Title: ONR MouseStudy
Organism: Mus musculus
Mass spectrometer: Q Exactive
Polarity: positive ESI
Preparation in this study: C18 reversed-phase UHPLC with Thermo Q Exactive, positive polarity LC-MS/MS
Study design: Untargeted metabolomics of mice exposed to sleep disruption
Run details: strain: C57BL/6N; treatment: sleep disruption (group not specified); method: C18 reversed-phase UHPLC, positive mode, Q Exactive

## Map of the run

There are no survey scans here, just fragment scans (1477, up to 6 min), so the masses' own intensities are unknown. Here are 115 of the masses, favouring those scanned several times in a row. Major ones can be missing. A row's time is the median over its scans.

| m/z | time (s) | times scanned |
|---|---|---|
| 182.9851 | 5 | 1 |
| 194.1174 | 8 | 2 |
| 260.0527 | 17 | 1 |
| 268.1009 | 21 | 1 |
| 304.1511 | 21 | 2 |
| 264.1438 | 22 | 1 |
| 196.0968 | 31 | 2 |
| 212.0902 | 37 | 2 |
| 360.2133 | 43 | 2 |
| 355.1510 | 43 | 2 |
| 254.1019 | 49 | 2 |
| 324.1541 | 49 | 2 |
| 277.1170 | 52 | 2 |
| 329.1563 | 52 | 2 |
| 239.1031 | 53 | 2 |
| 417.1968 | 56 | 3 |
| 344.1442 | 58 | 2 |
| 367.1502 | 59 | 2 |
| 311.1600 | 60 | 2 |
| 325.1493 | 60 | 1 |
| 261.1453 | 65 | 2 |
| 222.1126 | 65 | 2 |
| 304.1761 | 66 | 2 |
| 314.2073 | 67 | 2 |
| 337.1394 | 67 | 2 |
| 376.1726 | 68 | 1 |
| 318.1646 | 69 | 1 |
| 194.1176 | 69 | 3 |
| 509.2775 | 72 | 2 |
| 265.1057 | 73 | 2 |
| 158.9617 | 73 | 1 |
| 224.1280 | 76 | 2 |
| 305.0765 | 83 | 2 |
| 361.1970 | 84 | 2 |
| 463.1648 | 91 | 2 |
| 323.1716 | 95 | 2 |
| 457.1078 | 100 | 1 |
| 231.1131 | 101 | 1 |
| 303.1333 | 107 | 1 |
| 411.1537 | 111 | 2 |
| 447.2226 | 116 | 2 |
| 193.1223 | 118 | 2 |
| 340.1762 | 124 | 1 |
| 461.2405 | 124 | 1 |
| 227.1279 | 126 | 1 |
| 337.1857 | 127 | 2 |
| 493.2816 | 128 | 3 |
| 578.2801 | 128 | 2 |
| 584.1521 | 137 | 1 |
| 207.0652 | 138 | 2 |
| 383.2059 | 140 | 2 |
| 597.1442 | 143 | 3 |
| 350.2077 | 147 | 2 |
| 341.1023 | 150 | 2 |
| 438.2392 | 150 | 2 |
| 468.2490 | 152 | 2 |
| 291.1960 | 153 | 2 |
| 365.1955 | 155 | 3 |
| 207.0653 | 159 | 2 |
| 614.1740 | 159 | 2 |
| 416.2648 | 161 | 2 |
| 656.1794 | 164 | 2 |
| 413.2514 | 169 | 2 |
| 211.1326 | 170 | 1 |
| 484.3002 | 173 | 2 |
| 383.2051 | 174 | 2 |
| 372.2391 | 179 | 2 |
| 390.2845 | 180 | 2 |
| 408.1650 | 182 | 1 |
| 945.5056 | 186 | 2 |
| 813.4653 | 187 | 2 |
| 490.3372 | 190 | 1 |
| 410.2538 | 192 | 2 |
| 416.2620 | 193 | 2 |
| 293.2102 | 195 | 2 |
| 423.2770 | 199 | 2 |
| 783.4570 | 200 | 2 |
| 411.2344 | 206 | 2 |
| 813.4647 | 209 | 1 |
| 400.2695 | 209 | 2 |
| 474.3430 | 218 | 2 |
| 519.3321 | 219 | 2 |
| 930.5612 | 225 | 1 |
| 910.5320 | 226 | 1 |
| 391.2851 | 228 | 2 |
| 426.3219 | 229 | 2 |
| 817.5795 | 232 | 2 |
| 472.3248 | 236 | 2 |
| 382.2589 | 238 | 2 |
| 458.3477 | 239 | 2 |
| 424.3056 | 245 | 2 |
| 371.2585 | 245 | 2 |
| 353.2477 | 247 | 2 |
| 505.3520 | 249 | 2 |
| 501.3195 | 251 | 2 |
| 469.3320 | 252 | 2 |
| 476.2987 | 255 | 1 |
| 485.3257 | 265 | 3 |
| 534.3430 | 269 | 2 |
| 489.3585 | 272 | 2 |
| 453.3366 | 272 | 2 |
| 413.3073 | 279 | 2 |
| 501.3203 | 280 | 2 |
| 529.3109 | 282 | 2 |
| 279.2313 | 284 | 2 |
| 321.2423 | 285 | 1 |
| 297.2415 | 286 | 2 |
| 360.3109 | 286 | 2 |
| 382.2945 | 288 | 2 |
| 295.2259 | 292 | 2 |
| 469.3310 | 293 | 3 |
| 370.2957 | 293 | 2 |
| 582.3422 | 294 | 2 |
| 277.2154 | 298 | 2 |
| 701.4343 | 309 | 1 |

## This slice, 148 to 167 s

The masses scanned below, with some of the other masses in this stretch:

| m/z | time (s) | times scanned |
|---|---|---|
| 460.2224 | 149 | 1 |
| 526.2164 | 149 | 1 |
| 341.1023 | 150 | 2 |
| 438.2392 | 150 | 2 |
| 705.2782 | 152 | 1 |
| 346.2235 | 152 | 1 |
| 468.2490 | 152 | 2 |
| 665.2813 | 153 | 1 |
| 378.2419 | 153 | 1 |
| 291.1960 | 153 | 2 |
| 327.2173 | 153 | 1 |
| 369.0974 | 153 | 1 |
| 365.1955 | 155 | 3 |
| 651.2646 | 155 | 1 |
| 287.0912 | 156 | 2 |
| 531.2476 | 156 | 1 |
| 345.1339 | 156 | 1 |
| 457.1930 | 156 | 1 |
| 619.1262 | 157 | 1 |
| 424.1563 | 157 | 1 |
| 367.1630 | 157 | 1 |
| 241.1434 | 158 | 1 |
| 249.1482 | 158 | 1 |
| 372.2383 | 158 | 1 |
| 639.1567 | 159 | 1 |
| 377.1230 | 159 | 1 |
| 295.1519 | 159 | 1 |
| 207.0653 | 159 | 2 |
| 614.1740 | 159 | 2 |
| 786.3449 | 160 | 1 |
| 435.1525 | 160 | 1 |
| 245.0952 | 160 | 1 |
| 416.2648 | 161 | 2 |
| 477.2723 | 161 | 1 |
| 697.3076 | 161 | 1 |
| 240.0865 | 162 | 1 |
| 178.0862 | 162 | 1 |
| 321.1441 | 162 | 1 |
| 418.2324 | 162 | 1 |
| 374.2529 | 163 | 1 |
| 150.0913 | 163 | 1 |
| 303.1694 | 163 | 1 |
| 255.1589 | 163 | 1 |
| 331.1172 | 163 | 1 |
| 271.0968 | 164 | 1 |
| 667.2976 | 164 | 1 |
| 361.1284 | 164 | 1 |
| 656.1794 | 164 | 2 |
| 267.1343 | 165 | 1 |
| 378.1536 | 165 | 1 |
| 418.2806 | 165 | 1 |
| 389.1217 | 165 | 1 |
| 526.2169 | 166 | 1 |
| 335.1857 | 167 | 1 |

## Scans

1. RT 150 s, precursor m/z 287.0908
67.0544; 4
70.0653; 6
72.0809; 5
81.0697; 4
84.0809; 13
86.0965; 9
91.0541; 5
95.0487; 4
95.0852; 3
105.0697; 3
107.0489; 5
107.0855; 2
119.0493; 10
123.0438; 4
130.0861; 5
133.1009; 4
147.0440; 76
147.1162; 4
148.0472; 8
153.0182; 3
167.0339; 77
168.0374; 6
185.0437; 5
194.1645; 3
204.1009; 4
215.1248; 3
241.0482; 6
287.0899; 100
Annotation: By mass alone: 133.1009 C10H13+, 91.0541 C7H7+, 86.0965 C5H12N+, 84.0809 C5H10N+, 81.0697 C6H9+, 72.0809 C4H10N+, 70.0653 C4H8N+. No formula scored well. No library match.

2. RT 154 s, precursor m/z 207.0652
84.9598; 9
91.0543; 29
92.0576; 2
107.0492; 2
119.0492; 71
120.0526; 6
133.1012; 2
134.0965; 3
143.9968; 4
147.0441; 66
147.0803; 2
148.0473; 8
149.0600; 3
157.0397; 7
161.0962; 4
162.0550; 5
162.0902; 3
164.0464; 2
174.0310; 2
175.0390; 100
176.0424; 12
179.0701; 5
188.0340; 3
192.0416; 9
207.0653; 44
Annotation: Composition C11H11O4+; not identified further. Estimated probability 1.00.
Annotated peaks:
  91.0543: C7H7+
  119.0492: C8H7O+
  147.0441: C9H7O2+
  175.0390: C10H7O3+
  179.0701: C10H11O3+
  207.0653: C11H11O4+ (precursor)

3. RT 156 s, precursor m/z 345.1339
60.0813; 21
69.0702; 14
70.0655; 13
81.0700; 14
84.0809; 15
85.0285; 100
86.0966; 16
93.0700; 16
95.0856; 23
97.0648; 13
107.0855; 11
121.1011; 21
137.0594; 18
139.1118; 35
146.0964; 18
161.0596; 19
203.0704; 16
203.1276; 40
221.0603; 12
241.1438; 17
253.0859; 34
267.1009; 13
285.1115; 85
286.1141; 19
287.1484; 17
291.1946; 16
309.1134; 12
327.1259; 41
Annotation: Mass differences fit 2 H2O to 309.1134, C2H4O2 to 285.1115. By mass alone: 146.0964 C10H12N+, 121.1011 C9H13+, 107.0855 C8H11+, 95.0856 C7H11+, 93.0700 C7H9+, 86.0966 C5H12N+, 85.0285 C4H5O2+, 84.0809 C5H10N+, 81.0700 C6H9+, 70.0655 C4H8N+, 69.0702 C5H9+, 60.0813 C3H10N+. No formula scored well. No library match.

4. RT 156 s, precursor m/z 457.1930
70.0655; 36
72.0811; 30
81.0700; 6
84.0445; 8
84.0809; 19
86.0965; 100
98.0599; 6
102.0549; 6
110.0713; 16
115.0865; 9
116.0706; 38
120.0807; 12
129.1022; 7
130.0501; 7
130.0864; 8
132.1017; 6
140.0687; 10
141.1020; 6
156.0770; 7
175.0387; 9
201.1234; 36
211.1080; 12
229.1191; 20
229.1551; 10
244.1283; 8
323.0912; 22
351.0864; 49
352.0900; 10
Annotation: By mass alone: 130.0501 C5H8NO3+, 120.0807 C8H10N+, 116.0706 C5H10NO2+, 115.0865 C5H11N2O+, 102.0549 C4H8NO2+, 86.0965 C5H12N+, 84.0809 C5H10N+, 84.0445 C4H6NO+, 81.0700 C6H9+, 72.0811 C4H10N+, 70.0655 C4H8N+. No formula scored well. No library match.

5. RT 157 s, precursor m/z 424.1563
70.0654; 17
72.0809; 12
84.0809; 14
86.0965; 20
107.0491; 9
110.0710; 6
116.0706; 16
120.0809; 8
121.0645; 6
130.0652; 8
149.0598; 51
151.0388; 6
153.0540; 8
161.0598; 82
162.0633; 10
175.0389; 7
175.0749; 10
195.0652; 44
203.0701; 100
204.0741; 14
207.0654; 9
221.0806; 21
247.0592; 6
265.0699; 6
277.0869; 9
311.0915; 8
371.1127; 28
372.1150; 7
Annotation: Likely formula C20H22O9 ([M+NH4]+, ion C20H26NO9+). Estimated probability 0.95.
Ranked candidates for C20H22O9 [M+NH4]+:
  COc1cc(C(O)C(Oc2ccc(CCC(=O)O)cc2OC)C(=O)O)ccc1O (in silico) (15%)
  COC(=O)C(c1ccc(O)c(OC)c1)C(CO)Oc1ccc(C(=O)O)cc1OC (3%)
  something else (82%)
Annotated peaks:
  107.0491: C7H7O+
  121.0645: C8H9O+
  149.0598: C9H9O2+
  151.0388: C8H7O3+
  153.0540: C8H9O3+
  161.0598: C10H9O2+
  175.0389: C10H7O3+
  175.0749: C11H11O2+
  195.0652: C10H11O4+
  203.0701: C12H11O3+
  207.0654: C11H11O4+
  221.0806: C12H13O4+
  247.0592: C13H11O5+
  265.0699: C13H13O6+
  277.0869: C18H13O3+
  311.0915: C18H15O5+
  371.1127: C20H19O7+

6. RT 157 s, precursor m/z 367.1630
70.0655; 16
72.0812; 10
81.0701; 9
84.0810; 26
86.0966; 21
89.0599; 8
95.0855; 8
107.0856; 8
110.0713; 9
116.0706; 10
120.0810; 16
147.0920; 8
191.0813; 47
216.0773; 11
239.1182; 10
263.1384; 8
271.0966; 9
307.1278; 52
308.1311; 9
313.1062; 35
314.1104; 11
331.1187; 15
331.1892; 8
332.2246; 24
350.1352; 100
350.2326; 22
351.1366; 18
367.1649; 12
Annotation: Mass differences fit NH3 to 350.1352. By mass alone: 120.0810 C8H10N+, 116.0706 C5H10NO2+, 107.0856 C8H11+, 95.0855 C7H11+, 89.0599 C4H9O2+, 86.0966 C5H12N+, 84.0810 C5H10N+, 81.0701 C6H9+, 72.0812 C4H10N+, 70.0655 C4H8N+. Candidate ion formulas, none certain: C16H23N4O6+ 0.09. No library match.

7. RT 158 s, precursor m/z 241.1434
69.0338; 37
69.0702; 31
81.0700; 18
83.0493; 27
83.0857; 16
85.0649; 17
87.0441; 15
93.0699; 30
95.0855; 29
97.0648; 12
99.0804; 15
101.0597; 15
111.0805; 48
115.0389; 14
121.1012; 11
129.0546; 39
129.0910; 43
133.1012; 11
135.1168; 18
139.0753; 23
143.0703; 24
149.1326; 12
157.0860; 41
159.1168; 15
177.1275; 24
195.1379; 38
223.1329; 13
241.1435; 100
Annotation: Composition C13H21O4+; not identified further. Estimated probability 1.00.
Annotated peaks:
  69.0338: C4H5O+
  69.0702: C5H9+
  81.0700: C6H9+
  83.0493: C5H7O+
  83.0857: C6H11+
  85.0649: C5H9O+
  87.0441: C4H7O2+
  93.0699: C7H9+
  95.0855: C7H11+
  97.0648: C6H9O+
  99.0804: C6H11O+
  101.0597: C5H9O2+
  111.0805: C7H11O+
  115.0389: C5H7O3+
  121.1012: C9H13+
  129.0546: C6H9O3+
  129.0910: C7H13O2+
  133.1012: C10H13+
  135.1168: C10H15+
  139.0753: C8H11O2+
  143.0703: C7H11O3+
  149.1326: C11H17+
  157.0860: C8H13O3+
  159.1168: C12H15+
  177.1275: C12H17O+
  195.1379: C12H19O2+
  223.1329: C13H19O3+
  241.1435: C13H21O4+ (precursor)

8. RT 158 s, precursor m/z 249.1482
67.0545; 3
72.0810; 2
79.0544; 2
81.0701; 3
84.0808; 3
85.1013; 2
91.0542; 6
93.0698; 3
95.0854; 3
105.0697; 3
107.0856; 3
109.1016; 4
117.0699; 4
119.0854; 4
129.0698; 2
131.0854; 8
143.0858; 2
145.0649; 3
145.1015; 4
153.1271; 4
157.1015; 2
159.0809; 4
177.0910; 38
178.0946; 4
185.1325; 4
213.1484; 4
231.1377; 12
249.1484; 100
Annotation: Composition C15H21O3+; not identified further. Estimated probability 1.00.
Annotated peaks:
  67.0545: C5H7+
  79.0544: C6H7+
  81.0701: C6H9+
  85.1013: C6H13+
  91.0542: C7H7+
  93.0698: C7H9+
  95.0854: C7H11+
  105.0697: C8H9+
  107.0856: C8H11+
  109.1016: C8H13+
  117.0699: C9H9+
  119.0854: C9H11+
  129.0698: C10H9+
  131.0854: C10H11+
  143.0858: C11H11+
  145.0649: C10H9O+
  145.1015: C11H13+
  153.1271: C10H17O+
  157.1015: C12H13+
  159.0809: C11H11O+
  177.0910: C11H13O2+
  185.1325: C14H17+
  231.1377: C15H19O2+
  249.1484: C15H21O3+ (precursor)

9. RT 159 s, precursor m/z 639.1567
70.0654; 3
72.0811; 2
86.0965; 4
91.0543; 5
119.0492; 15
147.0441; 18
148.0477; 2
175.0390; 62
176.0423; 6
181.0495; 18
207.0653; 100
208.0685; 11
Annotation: Composition C28H31O17+; not identified further. Estimated probability 0.99. Likely class: Organooxygen compounds.
Annotated peaks:
  91.0543: C7H7+
  119.0492: C8H7O+
  147.0441: C9H7O2+
  175.0390: C10H7O3+
  181.0495: C9H9O4+
  207.0653: C11H11O4+

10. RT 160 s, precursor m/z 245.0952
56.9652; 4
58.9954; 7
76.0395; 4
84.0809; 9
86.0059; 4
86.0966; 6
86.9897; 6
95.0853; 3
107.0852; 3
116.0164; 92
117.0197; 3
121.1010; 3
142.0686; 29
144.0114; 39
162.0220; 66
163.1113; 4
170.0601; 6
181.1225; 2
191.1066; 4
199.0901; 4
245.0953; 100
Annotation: Likely formula C10H16N2O3S ([M+H]+, ion C10H17N2O3S+). Estimated probability 0.85. Likely class: Carboxylic acids and derivatives.
Annotated peaks:
  58.9954: C2H3S+
  84.0809: C5H10N+
  86.0059: C3H4NS+
  86.0966: C5H12N+
  86.9897: C3H3OS+
  116.0164: C4H6NOS+
  142.0686: C7H12NS+
  144.0114: C5H6NO2S+
  162.0220: C5H8NO3S+
  199.0901: C9H15N2OS+
  245.0953: C10H17N2O3S+ (precursor)

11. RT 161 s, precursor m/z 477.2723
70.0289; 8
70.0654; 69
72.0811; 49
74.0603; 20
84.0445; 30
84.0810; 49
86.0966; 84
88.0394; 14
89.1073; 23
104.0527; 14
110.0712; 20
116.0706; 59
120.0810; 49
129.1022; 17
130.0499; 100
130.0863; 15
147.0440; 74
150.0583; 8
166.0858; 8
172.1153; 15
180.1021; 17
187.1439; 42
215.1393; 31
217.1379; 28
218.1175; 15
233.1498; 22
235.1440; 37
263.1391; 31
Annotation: [M+H]+ of C21H40N4O6S; a weak lead is CCC(C)C(NC(=O)C(N)CCSC)C(=O)NC(C(=O)NC(CC(C)C)C(=O)O)C(C)O or something close to it. This scan alone may not settle the call. Estimated probability 0.50.
Annotated peaks:
  70.0289: C3H4NO+
  70.0654: C4H8N+
  72.0811: C4H10N+
  74.0603: C3H8NO+
  84.0445: C4H6NO+
  84.0810: C5H10N+
  86.0966: C5H12N+
  88.0394: C3H6NO2+
  89.1073: C4H13N2+
  104.0527: C4H10NS+
  110.0712: C5H8N3+
  116.0706: C5H10NO2+
  120.0810: C8H10N+
  129.1022: C6H13N2O+
  130.0499: C5H8NO3+
  130.0863: C6H12NO2+
  147.0440: C9H7O2+
  150.0583: C5H12NO2S+
  166.0858: C9H12NO2+
  172.1153: C9H18NS+
  180.1021: C10H14NO2+
  187.1439: C9H19N2O2+
  215.1393: C10H19N2O3+
  217.1379: C10H21N2OS+
  218.1175: C13H16NO2+
  233.1498: C10H21N2O4+
  235.1440: C13H19N2O2+

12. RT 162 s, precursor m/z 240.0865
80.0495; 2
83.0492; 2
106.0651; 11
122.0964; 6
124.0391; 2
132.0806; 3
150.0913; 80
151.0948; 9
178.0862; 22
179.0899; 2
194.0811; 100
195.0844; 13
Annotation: Likely formula C11H13NO5 ([M+H]+, ion C11H14NO5+). Estimated probability 0.85.
Annotated peaks:
  106.0651: C7H8N+
  122.0964: C8H12N+
  150.0913: C9H12NO+
  178.0862: C10H12NO2+
  194.0811: C10H12NO3+

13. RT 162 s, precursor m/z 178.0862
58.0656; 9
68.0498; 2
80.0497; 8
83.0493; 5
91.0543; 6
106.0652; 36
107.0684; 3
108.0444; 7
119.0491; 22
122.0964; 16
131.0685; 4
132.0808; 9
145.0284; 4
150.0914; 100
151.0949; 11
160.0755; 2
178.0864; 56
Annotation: Composition C10H12NO2+; not identified further. Estimated probability 1.00.
Annotated peaks:
  58.0656: C3H8N+
  80.0497: C5H6N+
  83.0493: C5H7O+
  91.0543: C7H7+
  106.0652: C7H8N+
  108.0444: C6H6NO+
  119.0491: C8H7O+
  122.0964: C8H12N+
  132.0808: C9H10N+
  150.0914: C9H12NO+
  178.0864: C10H12NO2+ (precursor)

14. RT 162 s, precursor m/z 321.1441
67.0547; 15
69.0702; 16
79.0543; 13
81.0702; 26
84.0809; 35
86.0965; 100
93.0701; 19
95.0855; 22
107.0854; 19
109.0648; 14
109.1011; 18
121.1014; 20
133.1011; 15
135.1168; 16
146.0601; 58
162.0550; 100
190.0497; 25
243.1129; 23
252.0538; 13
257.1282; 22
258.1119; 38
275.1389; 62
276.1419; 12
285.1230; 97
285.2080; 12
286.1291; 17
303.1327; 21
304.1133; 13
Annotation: Likely formula C16H20N2O5 ([M+H]+, ion C16H21N2O5+). Estimated probability 0.96.
Annotated peaks:
  67.0547: C5H7+
  69.0702: C5H9+
  79.0543: C6H7+
  81.0702: C6H9+
  84.0809: C5H10N+
  86.0965: C5H12N+
  93.0701: C7H9+
  95.0855: C7H11+
  107.0854: C8H11+
  109.0648: C7H9O+
  109.1011: C8H13+
  121.1014: C9H13+
  133.1011: C10H13+
  135.1168: C10H15+
  146.0601: C9H8NO+
  162.0550: C9H8NO2+
  190.0497: C10H8NO3+
  243.1129: C14H15N2O2+
  257.1282: C15H17N2O2+
  258.1119: C15H16NO3+
  275.1389: C15H19N2O3+
  285.1230: C16H17N2O3+
  303.1327: C16H19N2O4+

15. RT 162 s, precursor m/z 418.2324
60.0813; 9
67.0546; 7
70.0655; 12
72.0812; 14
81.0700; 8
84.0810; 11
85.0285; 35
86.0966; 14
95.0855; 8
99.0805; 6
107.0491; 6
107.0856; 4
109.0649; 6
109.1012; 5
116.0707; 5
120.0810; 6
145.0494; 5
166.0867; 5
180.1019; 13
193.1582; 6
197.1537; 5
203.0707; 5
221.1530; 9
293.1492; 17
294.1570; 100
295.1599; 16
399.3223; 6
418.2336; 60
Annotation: By mass alone: 120.0810 C8H10N+, 109.1012 C8H13+, 95.0855 C7H11+, 86.0966 C5H12N+, 85.0285 C4H5O2+, 84.0810 C5H10N+, 81.0700 C6H9+, 72.0812 C4H10N+, 70.0655 C4H8N+, 67.0546 C5H7+, 60.0813 C3H10N+. Candidate ion formulas, none certain: C22H32N3O5+ 0.21. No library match.

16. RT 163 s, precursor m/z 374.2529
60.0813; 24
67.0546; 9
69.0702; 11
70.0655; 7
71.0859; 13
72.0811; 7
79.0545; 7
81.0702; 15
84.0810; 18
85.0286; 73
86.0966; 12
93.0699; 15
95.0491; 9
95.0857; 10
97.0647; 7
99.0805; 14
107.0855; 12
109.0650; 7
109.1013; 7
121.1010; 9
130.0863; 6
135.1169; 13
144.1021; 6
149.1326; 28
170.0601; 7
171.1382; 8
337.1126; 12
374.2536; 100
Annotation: CAR 12:1;O2, C19H35NO6, [M+H]+; acylcarnitine by its class-specific fragments.
Annotated peaks:
  60.0813: C3H10N+
  67.0546: C5H7+
  69.0702: C5H9+
  70.0655: C4H8N+
  71.0859: C5H11+
  72.0811: C4H10N+
  79.0545: C6H7+
  81.0702: C6H9+
  84.0810: C5H10N+
  85.0286: C4H5O2+
  86.0966: C5H12N+
  93.0699: C7H9+
  95.0491: C6H7O+
  95.0857: C7H11+
  97.0647: C6H9O+
  99.0805: C6H11O+
  107.0855: C8H11+
  109.0650: C7H9O+
  109.1013: C8H13+
  121.1010: C9H13+
  130.0863: C6H12NO2+
  135.1169: C10H15+
  144.1021: C7H14NO2+
  149.1326: C11H17+
  170.0601: C11H8NO+
  171.1382: C10H19O2+
  374.2536: C19H36NO6+ (precursor)

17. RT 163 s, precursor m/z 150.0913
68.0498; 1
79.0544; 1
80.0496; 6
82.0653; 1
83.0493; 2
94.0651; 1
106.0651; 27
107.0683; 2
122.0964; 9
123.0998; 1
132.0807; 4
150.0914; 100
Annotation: Composition C9H12NO+; not identified further. Estimated probability 1.00.
Annotated peaks:
  68.0498: C4H6N+
  80.0496: C5H6N+
  82.0653: C5H8N+
  83.0493: C5H7O+
  106.0651: C7H8N+
  122.0964: C8H12N+
  132.0807: C9H10N+
  150.0914: C9H12NO+ (precursor)

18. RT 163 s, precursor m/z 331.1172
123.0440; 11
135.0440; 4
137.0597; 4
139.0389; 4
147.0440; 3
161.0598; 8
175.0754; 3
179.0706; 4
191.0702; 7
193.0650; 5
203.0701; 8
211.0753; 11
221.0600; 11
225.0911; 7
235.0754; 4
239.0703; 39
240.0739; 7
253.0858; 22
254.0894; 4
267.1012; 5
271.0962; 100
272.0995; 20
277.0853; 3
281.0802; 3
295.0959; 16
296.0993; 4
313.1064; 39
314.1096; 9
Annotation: Composition C18H19O6+; not identified further. Estimated probability 0.99.
Annotated peaks:
  123.0440: C7H7O2+
  137.0597: C8H9O2+
  139.0389: C7H7O3+
  161.0598: C10H9O2+
  191.0702: C11H11O3+
  193.0650: C14H9O+
  203.0701: C12H11O3+
  211.0753: C14H11O2+
  221.0600: C15H9O2+
  225.0911: C15H13O2+
  239.0703: C15H11O3+
  253.0858: C16H13O3+
  267.1012: C17H15O3+
  271.0962: C16H15O4+
  295.0959: C18H15O4+
  313.1064: C18H17O5+

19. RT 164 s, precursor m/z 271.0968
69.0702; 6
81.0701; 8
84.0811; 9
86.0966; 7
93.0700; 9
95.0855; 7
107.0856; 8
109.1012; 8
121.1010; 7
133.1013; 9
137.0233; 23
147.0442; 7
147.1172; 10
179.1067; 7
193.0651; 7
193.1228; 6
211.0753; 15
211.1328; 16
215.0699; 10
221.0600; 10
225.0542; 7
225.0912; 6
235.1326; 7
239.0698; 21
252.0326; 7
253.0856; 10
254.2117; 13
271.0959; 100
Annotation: Mass differences fit H2O to 253.0856, CH4O to 239.0698, C2H6O to 225.0542, C2H4O2 to 211.0753. By mass alone: 133.1013 C10H13+, 107.0856 C8H11+, 93.0700 C7H9+, 86.0966 C5H12N+, 84.0811 C5H10N+, 81.0701 C6H9+, 69.0702 C5H9+. No formula scored well. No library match.

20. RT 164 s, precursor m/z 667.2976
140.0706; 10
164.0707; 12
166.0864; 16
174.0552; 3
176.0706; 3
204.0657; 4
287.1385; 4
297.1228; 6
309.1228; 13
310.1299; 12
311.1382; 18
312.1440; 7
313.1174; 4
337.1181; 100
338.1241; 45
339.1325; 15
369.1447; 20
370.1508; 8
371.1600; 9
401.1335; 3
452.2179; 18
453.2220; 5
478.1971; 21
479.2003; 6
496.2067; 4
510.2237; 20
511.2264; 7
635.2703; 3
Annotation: Likely formula C34H42N4O10 ([M+H]+, ion C34H43N4O10+). Estimated probability 0.93. Likely class: Tetrapyrroles and derivatives.
Ranked candidates for C34H42N4O10 [M+H]+:
  COC(=O)C1C(=O)c2c([nH]c(CC3NC(=O)C(C)=C3CCO)c2C)C1c1[nH]c(CC2NC(=O)C(C(O)CO)=C2C)c(C)c1CCC(=O)O (in silico) (16%)
  something else (84%)
Annotated peaks:
  140.0706: C7H10NO2+
  164.0707: C9H10NO2+
  166.0864: C9H12NO2+
  204.0657: C11H10NO3+
  297.1228: C17H17N2O3+
  309.1228: C18H17N2O3+
  310.1299: C15H20NO6+
  311.1382: C18H19N2O3+
  337.1181: C19H17N2O4+
  339.1325: C19H19N2O4+
  369.1447: C20H21N2O5+
  371.1600: C20H23N2O5+
  452.2179: C25H30N3O5+
  478.1971: C26H28N3O6+
  510.2237: C27H32N3O7+

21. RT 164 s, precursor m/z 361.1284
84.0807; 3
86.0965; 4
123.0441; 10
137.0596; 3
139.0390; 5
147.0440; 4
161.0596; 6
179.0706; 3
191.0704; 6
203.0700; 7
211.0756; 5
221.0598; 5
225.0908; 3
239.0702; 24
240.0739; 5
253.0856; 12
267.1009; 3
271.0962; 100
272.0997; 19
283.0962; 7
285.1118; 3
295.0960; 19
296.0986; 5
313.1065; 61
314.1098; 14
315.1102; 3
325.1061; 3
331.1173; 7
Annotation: Composition C19H21O7+; not identified further. This ion alone may not settle the call. Estimated probability 0.91.
Annotated peaks:
  123.0441: C7H7O2+
  139.0390: C7H7O3+
  161.0596: C10H9O2+
  191.0704: C11H11O3+
  203.0700: C12H11O3+
  211.0756: C14H11O2+
  239.0702: C15H11O3+
  253.0856: C16H13O3+
  271.0962: C16H15O4+
  283.0962: C17H15O4+
  295.0960: C18H15O4+
  313.1065: C18H17O5+
  331.1173: C18H19O6+

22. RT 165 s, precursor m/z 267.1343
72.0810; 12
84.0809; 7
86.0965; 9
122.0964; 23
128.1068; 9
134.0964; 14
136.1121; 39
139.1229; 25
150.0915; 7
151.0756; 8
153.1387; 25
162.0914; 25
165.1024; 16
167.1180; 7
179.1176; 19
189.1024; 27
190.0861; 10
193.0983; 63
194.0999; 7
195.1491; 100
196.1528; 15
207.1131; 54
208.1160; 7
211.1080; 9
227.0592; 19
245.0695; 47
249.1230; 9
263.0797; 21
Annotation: Likely formula C13H18N2O4 ([M+H]+, ion C13H19N2O4+). Estimated probability 0.93.
Ranked candidates for C13H18N2O4 [M+H]+:
  CC(=O)NCCCCCn1c(C=O)ccc1C(=O)O (in silico) (13%)
  CC(=O)NCCCCC1=C(C(=O)O)N2C(=O)CC2C1 (4%)
  CC(=O)NCCCCCn1cccc1C(=O)C(=O)O (in silico) (3%)
  something else (80%)
Annotated peaks:
  72.0810: C4H10N+
  84.0809: C5H10N+
  86.0965: C5H12N+
  122.0964: C8H12N+
  128.1068: C7H14NO+
  134.0964: C9H12N+
  136.1121: C9H14N+
  139.1229: C8H15N2+
  150.0915: C9H12NO+
  151.0756: C9H11O2+
  153.1387: C9H17N2+
  162.0914: C10H12NO+
  165.1024: C9H13N2O+
  167.1180: C9H15N2O+
  179.1176: C10H15N2O+
  189.1024: C11H13N2O+
  190.0861: C11H12NO2+
  193.0983: C10H13N2O2+
  195.1491: C11H19N2O+
  207.1131: C11H15N2O2+
  211.1080: C10H15N2O3+
  249.1230: C13H17N2O3+

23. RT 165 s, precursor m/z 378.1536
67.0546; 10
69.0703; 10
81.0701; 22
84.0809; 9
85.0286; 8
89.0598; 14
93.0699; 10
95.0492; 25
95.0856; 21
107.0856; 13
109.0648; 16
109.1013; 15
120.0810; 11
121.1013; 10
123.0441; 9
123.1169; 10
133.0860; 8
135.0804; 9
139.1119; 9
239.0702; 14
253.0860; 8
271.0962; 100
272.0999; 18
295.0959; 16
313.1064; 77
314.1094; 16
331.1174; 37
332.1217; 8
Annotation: Likely formula C19H20O7 ([M+NH4]+, ion C19H24NO7+). Estimated probability 0.95.
Annotated peaks:
  67.0546: C5H7+
  69.0703: C5H9+
  81.0701: C6H9+
  85.0286: C4H5O2+
  89.0598: C4H9O2+
  93.0699: C7H9+
  95.0492: C6H7O+
  95.0856: C7H11+
  107.0856: C8H11+
  109.0648: C7H9O+
  109.1013: C8H13+
  121.1013: C9H13+
  123.0441: C7H7O2+
  123.1169: C9H15+
  133.0860: C6H13O3+
  135.0804: C9H11O+
  139.1119: C9H15O+
  253.0860: C16H13O3+
  271.0962: C16H15O4+
  295.0959: C18H15O4+
  313.1064: C18H17O5+
  331.1174: C18H19O6+

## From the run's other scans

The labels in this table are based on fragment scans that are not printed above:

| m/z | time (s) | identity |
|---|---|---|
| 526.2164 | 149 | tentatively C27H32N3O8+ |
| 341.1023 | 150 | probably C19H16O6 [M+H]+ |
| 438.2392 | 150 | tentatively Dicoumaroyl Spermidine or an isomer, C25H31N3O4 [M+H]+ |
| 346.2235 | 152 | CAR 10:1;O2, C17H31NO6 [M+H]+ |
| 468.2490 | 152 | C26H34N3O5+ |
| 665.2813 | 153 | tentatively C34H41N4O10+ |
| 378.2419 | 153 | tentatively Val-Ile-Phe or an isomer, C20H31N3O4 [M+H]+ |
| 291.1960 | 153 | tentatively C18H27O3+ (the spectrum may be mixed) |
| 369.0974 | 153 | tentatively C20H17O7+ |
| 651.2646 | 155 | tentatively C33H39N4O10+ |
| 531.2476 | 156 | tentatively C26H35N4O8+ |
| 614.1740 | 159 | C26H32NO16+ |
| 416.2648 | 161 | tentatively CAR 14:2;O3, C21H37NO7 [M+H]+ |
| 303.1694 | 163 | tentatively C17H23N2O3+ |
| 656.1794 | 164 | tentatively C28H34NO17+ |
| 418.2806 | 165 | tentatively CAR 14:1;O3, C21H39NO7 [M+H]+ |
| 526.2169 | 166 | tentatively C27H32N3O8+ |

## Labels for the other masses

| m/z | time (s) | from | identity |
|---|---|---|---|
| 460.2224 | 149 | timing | probably [M+Na]+ of the molecule that gives 438.2392 (tentatively Dicoumaroyl Spermidine or an isomer) |
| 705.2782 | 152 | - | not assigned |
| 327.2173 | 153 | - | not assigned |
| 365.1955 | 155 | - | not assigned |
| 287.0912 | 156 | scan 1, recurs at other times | not assigned (perhaps background, or a peak's tail) |
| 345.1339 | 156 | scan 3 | not assigned |
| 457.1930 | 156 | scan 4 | not assigned |
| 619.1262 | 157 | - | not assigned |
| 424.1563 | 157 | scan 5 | probably C20H22O9 [M+NH4]+ |
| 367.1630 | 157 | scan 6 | not assigned |
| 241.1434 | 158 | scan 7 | C13H21O4+ |
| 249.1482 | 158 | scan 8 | C15H21O3+ |
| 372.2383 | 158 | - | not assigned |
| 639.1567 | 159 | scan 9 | C28H31O17+ |
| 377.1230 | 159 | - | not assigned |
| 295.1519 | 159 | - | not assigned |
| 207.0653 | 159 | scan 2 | C11H11O4+ |
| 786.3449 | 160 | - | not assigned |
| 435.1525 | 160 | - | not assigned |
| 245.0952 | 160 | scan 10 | probably C10H16N2O3S [M+H]+ |
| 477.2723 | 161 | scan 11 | tentatively CCC(C)C(NC(=O)C(N)CCSC)C(=O)NC(C(=O)NC(CC(C)C)C(=O)O)C(C)O or an isomer, C21H40N4O6S [M+H]+ |
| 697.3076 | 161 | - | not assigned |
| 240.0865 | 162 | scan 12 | probably C11H13NO5 [M+H]+ |
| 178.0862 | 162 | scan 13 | C10H12NO2+ |
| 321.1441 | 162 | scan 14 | probably C16H20N2O5 [M+H]+ |
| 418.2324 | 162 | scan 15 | not assigned |
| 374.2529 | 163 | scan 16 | CAR 12:1;O2, C19H35NO6 [M+H]+ |
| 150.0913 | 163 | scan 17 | C9H12NO+ |
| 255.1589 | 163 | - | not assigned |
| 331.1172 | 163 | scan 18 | C18H19O6+ |
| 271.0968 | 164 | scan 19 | not assigned |
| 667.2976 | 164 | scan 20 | probably C34H42N4O10 [M+H]+ |
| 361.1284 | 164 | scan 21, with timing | probably [M+H]+ of the molecule that gives 378.1536 (C19H20O7) |
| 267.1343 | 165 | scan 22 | probably C13H18N2O4 [M+H]+ |
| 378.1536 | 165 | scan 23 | probably C19H20O7 [M+NH4]+ |
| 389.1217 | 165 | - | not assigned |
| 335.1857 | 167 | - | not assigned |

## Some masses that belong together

- At 150 s, 2 masses probably come from one molecule, tentatively Dicoumaroyl Spermidine or an isomer (C25H31N3O4): 438.2392 [M+H]+ and 460.2224 [M+Na]+.
- At 165 s, 2 masses probably come from one molecule, C19H20O7: 378.1536 [M+NH4]+ and 361.1284 [M+H]+.